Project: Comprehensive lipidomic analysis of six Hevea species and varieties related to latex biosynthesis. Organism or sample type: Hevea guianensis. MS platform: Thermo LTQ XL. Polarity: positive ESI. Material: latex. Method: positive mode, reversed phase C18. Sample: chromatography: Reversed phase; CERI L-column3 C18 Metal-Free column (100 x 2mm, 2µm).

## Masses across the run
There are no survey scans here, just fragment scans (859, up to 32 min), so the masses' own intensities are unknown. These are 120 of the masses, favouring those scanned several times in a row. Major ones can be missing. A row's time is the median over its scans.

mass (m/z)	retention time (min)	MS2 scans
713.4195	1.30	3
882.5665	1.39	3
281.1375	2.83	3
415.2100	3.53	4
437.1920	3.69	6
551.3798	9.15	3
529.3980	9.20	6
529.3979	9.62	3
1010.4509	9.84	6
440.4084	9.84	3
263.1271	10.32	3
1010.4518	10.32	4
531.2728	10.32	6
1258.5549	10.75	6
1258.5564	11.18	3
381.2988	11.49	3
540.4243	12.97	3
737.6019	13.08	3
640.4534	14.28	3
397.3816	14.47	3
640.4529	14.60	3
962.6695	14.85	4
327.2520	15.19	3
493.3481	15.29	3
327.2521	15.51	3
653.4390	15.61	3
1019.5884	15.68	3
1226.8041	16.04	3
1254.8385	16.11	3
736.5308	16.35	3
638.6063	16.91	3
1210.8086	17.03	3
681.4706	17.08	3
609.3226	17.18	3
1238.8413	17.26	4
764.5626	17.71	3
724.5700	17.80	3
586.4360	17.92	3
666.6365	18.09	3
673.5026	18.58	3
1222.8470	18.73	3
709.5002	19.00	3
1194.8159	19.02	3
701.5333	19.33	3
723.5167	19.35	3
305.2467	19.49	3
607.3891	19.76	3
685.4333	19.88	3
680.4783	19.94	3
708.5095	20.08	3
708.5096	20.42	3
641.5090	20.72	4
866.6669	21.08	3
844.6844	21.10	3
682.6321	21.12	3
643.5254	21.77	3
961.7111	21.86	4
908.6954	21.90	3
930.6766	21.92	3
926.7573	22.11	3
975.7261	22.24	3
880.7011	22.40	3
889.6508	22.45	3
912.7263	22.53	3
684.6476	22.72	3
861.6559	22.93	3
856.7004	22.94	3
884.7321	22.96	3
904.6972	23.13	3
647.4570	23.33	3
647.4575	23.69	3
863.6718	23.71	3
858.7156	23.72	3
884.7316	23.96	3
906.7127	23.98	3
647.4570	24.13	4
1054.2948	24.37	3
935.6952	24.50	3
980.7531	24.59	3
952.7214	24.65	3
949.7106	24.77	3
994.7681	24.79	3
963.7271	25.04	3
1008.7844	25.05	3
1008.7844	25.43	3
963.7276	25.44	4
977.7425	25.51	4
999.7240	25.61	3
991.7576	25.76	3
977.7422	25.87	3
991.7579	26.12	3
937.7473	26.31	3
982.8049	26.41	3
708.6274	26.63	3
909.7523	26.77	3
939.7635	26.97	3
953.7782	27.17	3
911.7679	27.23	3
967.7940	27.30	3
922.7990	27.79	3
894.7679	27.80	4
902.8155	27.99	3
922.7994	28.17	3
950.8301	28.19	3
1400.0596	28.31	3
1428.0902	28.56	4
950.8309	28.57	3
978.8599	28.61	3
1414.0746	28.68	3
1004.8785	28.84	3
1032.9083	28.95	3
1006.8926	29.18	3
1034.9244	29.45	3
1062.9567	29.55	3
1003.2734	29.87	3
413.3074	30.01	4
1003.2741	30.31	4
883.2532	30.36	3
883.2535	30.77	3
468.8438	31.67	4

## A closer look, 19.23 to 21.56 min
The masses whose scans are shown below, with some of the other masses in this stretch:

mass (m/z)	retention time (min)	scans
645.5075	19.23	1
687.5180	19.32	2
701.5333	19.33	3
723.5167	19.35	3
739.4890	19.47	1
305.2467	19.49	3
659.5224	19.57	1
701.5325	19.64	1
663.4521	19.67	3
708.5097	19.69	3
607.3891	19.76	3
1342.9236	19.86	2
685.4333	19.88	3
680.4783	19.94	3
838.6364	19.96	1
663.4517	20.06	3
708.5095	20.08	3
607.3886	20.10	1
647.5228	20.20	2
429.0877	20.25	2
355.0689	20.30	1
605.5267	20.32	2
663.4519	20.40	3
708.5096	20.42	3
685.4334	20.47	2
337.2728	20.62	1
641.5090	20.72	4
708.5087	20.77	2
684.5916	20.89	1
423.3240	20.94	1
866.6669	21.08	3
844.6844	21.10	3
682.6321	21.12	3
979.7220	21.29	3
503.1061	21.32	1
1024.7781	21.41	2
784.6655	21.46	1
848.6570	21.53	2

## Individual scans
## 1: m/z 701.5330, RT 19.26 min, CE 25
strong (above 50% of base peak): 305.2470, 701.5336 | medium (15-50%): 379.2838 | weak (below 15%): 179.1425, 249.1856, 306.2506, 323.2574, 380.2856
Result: Ion formula C43H73O7+; adduct and structure open.

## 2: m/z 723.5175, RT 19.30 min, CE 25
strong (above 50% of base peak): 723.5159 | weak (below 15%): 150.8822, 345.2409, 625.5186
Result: Ion formula C43H72NaO7+; adduct and structure open. Another ion of the same compound would help confirm this.

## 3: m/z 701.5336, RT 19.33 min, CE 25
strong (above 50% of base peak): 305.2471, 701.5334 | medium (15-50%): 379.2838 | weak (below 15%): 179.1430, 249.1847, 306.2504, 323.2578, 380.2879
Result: Ion formula C43H73O7+; adduct and structure open.

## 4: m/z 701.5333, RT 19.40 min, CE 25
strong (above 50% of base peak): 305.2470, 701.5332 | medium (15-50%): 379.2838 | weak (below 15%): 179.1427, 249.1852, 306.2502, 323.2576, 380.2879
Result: Ion formula C43H73O7+; adduct and structure open.

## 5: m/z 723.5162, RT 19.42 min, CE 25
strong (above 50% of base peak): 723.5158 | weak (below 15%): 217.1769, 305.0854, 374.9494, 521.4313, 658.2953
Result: Ion formula C43H72NaO7+; adduct and structure open. Another ion of the same compound would help confirm this.

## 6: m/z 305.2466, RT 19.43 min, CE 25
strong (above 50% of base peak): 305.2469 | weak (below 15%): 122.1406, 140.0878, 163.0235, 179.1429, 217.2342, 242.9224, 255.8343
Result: Tentative composition C20H33O2+. May be an in-source fragment.

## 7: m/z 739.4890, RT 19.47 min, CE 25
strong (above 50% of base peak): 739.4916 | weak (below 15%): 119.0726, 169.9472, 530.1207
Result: Ion formula C43H72KO7+; adduct and structure open. Another ion of the same compound would help confirm this.

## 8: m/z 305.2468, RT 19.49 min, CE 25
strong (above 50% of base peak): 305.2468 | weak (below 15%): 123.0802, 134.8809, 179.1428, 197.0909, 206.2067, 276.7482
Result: Tentative composition C20H33O2+.

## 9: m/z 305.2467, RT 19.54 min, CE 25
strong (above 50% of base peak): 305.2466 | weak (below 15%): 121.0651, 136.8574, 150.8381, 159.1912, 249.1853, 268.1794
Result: Tentative composition C20H33O2+.

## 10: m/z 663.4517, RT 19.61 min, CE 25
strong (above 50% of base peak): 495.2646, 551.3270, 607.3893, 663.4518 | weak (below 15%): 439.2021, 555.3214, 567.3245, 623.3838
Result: Likely Tris(2,4-di-tert-butylphenyl)phosphate, CC(C)(C)c1ccc(OP(=O)(Oc2ccc(C(C)(C)C)cc2C(C)(C)C)Oc2ccc(C(C)(C)C)cc2C(C)(C)C)c(C(C)(C)C)c1 (C42H63O4P, [M+H]+). Estimated probability 0.79. Class: Organic phosphoric acids and derivatives.
Annotated peaks: m/z 439.2021 C26H32O4P+; m/z 495.2646 C30H40O4P+; m/z 551.3270 C34H48O4P+; m/z 607.3893 C38H56O4P+ (loss of C4H8); m/z 663.4518 C42H64O4P+ (precursor)
Possible structures for C42H63O4P [M+H]+ (probability): Tris(2,4-di-tert-butylphenyl)phosphate, CC(C)(C)c1ccc(OP(=O)(Oc2ccc(C(C)(C)C)cc2C(C)(C)C)Oc2ccc(C(C)(C)C)cc2C(C)(C)C)c(C(C)(C)C)c1: 79%; tris(3,5-ditert-butylphenyl) phosphate, CC(C)(C)c1cc(OP(=O)(Oc2cc(C(C)(C)C)cc(C(C)(C)C)c2)Oc2cc(C(C)(C)C)cc(C(C)(C)C)c2)cc(C(C)(C)C)c1: 4%; something else: 17%

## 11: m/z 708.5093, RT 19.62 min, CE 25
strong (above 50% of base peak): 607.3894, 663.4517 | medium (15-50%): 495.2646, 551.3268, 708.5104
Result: Ranked ion formulas (unconfirmed): C44H71NO4P+, score 0.13.

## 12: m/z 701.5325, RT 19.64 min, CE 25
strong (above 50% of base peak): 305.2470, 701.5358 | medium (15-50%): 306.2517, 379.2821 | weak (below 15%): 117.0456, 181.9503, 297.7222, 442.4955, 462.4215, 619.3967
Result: Tentative composition C43H73O7+. This scan alone may not settle the call.

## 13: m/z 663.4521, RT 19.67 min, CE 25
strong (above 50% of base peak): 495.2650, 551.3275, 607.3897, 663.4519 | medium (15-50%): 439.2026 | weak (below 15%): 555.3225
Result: Putatively Tris(2,4-di-tert-butylphenyl)phosphate (C42H63O4P, [M+H]+): CC(C)(C)c1ccc(OP(=O)(Oc2ccc(C(C)(C)C)cc2C(C)(C)C)Oc2ccc(C(C)(C)C)cc2C(C)(C)C)c(C(C)(C)C)c1.
Annotated peaks: m/z 495.2650 C30H40O4P+; m/z 551.3275 C34H48O4P+; m/z 607.3897 C38H56O4P+ (loss of C4H8); m/z 663.4519 C42H64O4P+ (precursor)

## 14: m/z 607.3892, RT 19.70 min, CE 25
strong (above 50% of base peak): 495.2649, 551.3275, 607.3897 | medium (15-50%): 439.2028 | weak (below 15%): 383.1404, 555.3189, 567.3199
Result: C38H56O4P+; most likely C38H55O4P as [M+H]+. No structure assigned.

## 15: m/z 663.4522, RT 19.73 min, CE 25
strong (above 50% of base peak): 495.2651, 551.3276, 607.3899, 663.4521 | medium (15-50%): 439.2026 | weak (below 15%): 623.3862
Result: Level 2: Tris(2,4-di-tert-butylphenyl)phosphate | C42H63O4P | [M+H]+ | CC(C)(C)c1ccc(OP(=O)(Oc2ccc(C(C)(C)C)cc2C(C)(C)C)Oc2ccc(C(C)(C)C)cc2C(C)(C)C)c(C(C)(C)C)c1.
Annotated peaks: m/z 607.3899 C38H56O4P+ (loss of C4H8); m/z 663.4521 C42H64O4P+ (precursor)

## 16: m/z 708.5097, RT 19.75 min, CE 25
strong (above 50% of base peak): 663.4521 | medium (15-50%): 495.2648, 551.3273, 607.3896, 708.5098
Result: Ranked ion formulas (unconfirmed): C44H71NO4P+, score 0.16.

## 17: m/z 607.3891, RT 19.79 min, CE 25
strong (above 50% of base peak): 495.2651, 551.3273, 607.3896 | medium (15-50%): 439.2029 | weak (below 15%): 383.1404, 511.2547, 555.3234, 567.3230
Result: C38H56O4P+; most likely C38H55O4P as [M+H]+. No structure assigned.

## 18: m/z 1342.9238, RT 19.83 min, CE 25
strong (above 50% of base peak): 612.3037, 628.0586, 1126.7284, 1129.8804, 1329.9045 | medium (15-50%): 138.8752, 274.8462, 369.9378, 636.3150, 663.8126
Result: Tentative composition C84H130NO8P2+. Another ion of the same compound would help confirm this. Much of the strong signal is not assigned to this ion.

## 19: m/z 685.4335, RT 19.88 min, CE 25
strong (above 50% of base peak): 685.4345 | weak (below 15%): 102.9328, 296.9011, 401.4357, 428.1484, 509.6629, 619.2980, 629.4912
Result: Tentative composition C42H63NaO4P+. Another ion of the same compound would help confirm this.

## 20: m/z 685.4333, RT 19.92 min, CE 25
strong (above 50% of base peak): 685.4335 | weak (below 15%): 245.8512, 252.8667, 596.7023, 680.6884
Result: Tentative composition C42H63NaO4P+. Another ion of the same compound would help confirm this.

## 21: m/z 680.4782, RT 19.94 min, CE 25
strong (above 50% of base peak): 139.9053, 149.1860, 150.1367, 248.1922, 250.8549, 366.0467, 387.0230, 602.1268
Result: Tentative composition C42H67NO4P+. This scan alone may not settle the call. Much of the strong signal is not assigned to this ion.

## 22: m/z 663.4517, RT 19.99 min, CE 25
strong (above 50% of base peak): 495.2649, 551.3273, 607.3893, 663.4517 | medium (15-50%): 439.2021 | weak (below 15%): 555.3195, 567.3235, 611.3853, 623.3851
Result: Neutral formula C42H63O4P ([M+H]+); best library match Tris(2,4-di-tert-butylphenyl)phosphate, SMILES CC(C)(C)c1ccc(OP(=O)(Oc2ccc(C(C)(C)C)cc2C(C)(C)C)Oc2ccc(C(C)(C)C)cc2C(C)(C)C)c(C(C)(C)C)c1.
Annotated peaks: m/z 439.2021 C26H32O4P+; m/z 495.2649 C30H40O4P+; m/z 551.3273 C34H48O4P+; m/z 607.3893 C38H56O4P+ (loss of C4H8); m/z 663.4517 C42H64O4P+ (precursor)

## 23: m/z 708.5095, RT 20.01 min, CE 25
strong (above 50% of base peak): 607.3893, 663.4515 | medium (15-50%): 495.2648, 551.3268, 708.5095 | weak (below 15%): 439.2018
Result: Ranked ion formulas (unconfirmed): C44H71NO4P+, score 0.19.

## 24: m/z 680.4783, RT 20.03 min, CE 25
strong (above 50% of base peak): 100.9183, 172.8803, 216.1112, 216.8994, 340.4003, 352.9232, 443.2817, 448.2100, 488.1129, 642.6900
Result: Tentative composition C42H67NO4P+. This scan alone may not settle the call. Much of the strong signal is not assigned to this ion.

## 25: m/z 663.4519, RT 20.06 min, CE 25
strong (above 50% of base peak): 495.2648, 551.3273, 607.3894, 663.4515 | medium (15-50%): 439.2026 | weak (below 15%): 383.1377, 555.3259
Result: Level 2: Tris(2,4-di-tert-butylphenyl)phosphate | C42H63O4P | [M+H]+ | CC(C)(C)c1ccc(OP(=O)(Oc2ccc(C(C)(C)C)cc2C(C)(C)C)Oc2ccc(C(C)(C)C)cc2C(C)(C)C)c(C(C)(C)C)c1.
Annotated peaks: m/z 383.1377 C22H24O4P+; m/z 495.2648 C30H40O4P+; m/z 551.3273 C34H48O4P+; m/z 607.3894 C38H56O4P+ (loss of C4H8); m/z 663.4515 C42H64O4P+ (precursor)

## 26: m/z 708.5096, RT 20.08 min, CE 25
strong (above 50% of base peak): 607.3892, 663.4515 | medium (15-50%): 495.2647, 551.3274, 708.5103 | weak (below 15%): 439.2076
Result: Ranked ion formulas (unconfirmed): C44H71NO4P+, score 0.20.

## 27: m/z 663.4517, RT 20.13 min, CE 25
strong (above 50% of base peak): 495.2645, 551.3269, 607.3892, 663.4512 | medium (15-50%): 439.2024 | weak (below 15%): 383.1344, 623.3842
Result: Level 2: Tris(2,4-di-tert-butylphenyl)phosphate | C42H63O4P | [M+H]+ | CC(C)(C)c1ccc(OP(=O)(Oc2ccc(C(C)(C)C)cc2C(C)(C)C)Oc2ccc(C(C)(C)C)cc2C(C)(C)C)c(C(C)(C)C)c1.
Annotated peaks: m/z 439.2024 C26H32O4P+; m/z 495.2645 C30H40O4P+; m/z 551.3269 C34H48O4P+; m/z 607.3892 C38H56O4P+ (loss of C4H8); m/z 663.4512 C42H64O4P+ (precursor)

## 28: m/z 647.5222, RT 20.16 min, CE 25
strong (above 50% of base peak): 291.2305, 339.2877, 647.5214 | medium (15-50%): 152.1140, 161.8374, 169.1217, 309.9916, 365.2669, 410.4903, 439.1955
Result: Ranked ion formulas (unconfirmed): C40H71O6+, score 0.28.

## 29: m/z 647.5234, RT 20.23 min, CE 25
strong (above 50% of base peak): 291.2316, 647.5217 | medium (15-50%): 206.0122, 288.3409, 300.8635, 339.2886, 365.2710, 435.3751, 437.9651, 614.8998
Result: Tentative composition C40H71O6+.

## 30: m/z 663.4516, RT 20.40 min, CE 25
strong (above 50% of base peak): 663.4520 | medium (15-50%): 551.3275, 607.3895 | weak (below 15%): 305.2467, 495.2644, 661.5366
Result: Likely Tris(2,4-di-tert-butylphenyl)phosphate, CC(C)(C)c1ccc(OP(=O)(Oc2ccc(C(C)(C)C)cc2C(C)(C)C)Oc2ccc(C(C)(C)C)cc2C(C)(C)C)c(C(C)(C)C)c1 (C42H63O4P, [M+H]+). Estimated probability 0.77.
Annotated peaks: m/z 495.2644 C30H40O4P+; m/z 551.3275 C34H48O4P+; m/z 607.3895 C38H56O4P+ (loss of C4H8); m/z 663.4520 C42H64O4P+ (precursor)
Possible structures for C42H63O4P [M+H]+ (probability): Tris(2,4-di-tert-butylphenyl)phosphate, CC(C)(C)c1ccc(OP(=O)(Oc2ccc(C(C)(C)C)cc2C(C)(C)C)Oc2ccc(C(C)(C)C)cc2C(C)(C)C)c(C(C)(C)C)c1: 77%; something else: 23%

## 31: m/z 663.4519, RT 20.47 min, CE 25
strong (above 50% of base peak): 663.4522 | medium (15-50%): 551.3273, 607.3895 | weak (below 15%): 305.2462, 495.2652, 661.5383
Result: Likely Tris(2,4-di-tert-butylphenyl)phosphate, CC(C)(C)c1ccc(OP(=O)(Oc2ccc(C(C)(C)C)cc2C(C)(C)C)Oc2ccc(C(C)(C)C)cc2C(C)(C)C)c(C(C)(C)C)c1 (C42H63O4P, [M+H]+). Estimated probability 0.77. Class: Organic phosphoric acids and derivatives.
Annotated peaks: m/z 551.3273 C34H48O4P+; m/z 607.3895 C38H56O4P+ (loss of C4H8); m/z 663.4522 C42H64O4P+ (precursor)
Possible structures for C42H63O4P [M+H]+ (probability): Tris(2,4-di-tert-butylphenyl)phosphate, CC(C)(C)c1ccc(OP(=O)(Oc2ccc(C(C)(C)C)cc2C(C)(C)C)Oc2ccc(C(C)(C)C)cc2C(C)(C)C)c(C(C)(C)C)c1: 77%; something else: 23%

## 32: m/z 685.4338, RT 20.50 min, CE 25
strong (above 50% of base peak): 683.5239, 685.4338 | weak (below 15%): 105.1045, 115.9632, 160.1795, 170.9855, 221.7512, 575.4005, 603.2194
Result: Ion formula C42H63NaO4P+; adduct and structure open. Another ion of the same compound would help confirm this.

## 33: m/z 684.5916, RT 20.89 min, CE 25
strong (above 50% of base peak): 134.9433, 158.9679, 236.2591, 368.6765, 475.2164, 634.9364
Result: Reads as inorganic or metal-containing ion. Estimated probability 0.65.

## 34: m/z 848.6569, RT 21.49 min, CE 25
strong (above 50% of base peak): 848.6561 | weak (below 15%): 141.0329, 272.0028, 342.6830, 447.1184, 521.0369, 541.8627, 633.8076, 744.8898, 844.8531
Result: Tentative composition C48H91NNaO9+. Another ion of the same compound would help confirm this.

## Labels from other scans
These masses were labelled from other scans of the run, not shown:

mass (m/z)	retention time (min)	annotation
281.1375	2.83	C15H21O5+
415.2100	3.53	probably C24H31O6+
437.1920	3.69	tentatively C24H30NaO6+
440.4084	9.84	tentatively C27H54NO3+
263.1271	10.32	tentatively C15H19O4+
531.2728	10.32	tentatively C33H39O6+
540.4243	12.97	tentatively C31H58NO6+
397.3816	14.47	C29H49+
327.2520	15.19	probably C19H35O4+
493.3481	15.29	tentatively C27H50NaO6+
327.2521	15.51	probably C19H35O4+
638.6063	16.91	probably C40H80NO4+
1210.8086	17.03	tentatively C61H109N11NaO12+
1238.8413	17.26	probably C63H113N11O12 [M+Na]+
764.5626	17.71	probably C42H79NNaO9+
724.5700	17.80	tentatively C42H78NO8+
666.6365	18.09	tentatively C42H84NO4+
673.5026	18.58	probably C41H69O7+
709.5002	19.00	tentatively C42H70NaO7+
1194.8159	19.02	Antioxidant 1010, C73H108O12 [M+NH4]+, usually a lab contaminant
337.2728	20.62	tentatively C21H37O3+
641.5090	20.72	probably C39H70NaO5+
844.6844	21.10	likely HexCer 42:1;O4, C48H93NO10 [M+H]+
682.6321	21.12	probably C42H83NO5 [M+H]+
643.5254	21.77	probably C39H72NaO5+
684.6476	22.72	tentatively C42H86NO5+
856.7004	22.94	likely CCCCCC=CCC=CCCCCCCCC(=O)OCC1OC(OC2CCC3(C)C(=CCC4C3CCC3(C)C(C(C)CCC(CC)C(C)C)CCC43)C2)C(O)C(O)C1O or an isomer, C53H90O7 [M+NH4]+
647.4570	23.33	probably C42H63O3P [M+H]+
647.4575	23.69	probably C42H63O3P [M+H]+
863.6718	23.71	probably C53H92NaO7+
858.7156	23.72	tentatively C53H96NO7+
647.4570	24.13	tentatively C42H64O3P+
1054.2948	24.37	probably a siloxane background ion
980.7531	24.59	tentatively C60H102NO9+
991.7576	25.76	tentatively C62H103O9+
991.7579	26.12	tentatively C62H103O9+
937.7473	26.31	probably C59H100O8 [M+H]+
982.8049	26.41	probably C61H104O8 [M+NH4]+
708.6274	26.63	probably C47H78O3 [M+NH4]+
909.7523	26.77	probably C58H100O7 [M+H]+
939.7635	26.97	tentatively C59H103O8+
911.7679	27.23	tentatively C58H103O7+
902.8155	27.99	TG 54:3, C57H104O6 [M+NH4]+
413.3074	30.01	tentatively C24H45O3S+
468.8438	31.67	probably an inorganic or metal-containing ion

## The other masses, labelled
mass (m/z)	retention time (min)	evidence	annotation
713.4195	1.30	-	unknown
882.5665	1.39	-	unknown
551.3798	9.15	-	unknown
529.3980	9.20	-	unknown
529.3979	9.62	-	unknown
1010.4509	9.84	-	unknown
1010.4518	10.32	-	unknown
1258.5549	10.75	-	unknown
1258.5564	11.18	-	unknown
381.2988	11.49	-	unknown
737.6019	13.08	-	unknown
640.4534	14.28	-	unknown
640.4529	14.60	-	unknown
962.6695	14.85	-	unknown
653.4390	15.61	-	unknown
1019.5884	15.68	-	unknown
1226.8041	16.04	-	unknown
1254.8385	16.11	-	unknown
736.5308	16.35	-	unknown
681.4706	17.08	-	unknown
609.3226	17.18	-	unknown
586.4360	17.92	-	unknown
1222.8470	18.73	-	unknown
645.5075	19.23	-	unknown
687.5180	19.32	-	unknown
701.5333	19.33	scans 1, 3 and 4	probably C43H73O7+
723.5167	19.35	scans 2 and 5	probably C43H72NaO7+
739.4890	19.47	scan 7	probably C43H72KO7+
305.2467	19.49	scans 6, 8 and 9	tentatively C20H33O2+
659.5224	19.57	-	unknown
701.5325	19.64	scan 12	tentatively C43H73O7+
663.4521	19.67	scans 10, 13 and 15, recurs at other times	likely Tris(2,4-di-tert-butylphenyl)phosphate, C42H63O4P [M+H]+, usually a lab contaminant (perhaps background, or a peak's tail)
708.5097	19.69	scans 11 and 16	unknown
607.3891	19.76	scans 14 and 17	probably C38H55O4P [M+H]+
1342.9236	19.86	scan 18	tentatively C84H130NO8P2+ (the spectrum may be mixed)
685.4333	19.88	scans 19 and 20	tentatively C42H63NaO4P+
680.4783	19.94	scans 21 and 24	tentatively C42H67NO4P+ (the spectrum may be mixed)
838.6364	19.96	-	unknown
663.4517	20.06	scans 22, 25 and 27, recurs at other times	putatively Tris(2,4-di-tert-butylphenyl)phosphate, C42H63O4P [M+H]+, usually a lab contaminant (perhaps background, or a peak's tail)
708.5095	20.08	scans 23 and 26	unknown
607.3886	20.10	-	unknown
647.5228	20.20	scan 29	tentatively C40H71O6+
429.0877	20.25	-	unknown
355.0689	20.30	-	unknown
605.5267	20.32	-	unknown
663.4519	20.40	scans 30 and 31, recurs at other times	likely Tris(2,4-di-tert-butylphenyl)phosphate, C42H63O4P [M+H]+, usually a lab contaminant (perhaps background, or a peak's tail)
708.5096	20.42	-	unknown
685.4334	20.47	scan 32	probably C42H63NaO4P+
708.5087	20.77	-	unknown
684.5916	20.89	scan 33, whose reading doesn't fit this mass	unknown
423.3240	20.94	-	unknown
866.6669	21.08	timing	probably [M+Na]+ of the molecule that gives 844.6844 (likely HexCer 42:1;O4)
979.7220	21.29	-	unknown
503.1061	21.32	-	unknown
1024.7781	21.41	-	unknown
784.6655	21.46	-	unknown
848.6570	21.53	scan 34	tentatively C48H91NNaO9+
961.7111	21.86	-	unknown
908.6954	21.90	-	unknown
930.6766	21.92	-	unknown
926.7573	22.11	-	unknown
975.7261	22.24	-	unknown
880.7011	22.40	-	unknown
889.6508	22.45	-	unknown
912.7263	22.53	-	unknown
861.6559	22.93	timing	probably [M+Na]+ of the molecule that gives 856.7004 (C53H90O7)
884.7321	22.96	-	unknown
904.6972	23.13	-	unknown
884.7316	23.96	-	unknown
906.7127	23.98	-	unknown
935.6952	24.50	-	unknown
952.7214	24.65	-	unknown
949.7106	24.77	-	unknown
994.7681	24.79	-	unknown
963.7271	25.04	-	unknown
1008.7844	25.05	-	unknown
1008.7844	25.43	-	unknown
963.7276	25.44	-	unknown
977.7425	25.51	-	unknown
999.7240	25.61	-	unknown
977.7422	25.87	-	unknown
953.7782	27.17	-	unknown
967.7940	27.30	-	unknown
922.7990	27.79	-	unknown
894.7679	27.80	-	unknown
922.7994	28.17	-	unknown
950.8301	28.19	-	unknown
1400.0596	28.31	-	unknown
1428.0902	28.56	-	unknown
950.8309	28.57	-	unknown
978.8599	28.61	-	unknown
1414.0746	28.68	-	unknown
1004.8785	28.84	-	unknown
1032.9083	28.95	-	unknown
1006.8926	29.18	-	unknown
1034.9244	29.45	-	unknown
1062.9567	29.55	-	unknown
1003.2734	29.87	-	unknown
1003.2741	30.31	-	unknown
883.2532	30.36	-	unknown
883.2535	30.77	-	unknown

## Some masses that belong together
- At 21.10 min, 2 masses probably come from one molecule, likely HexCer 42:1;O4 (C48H93NO10): 844.6844 [M+H]+ and 866.6669 [M+Na]+.
- At 22.94 min, 2 masses probably come from one molecule, likely CCCCCC=CCC=CCCCCCCCC(=O)OCC1OC(OC2CCC3(C)C(=CCC4C3CCC3(C)C(C(C)CCC(CC)C(C)C)CCC43)C2)C(O)C(O)C1O or an isomer (C53H90O7): 856.7004 [M+NH4]+ and 861.6559 [M+Na]+.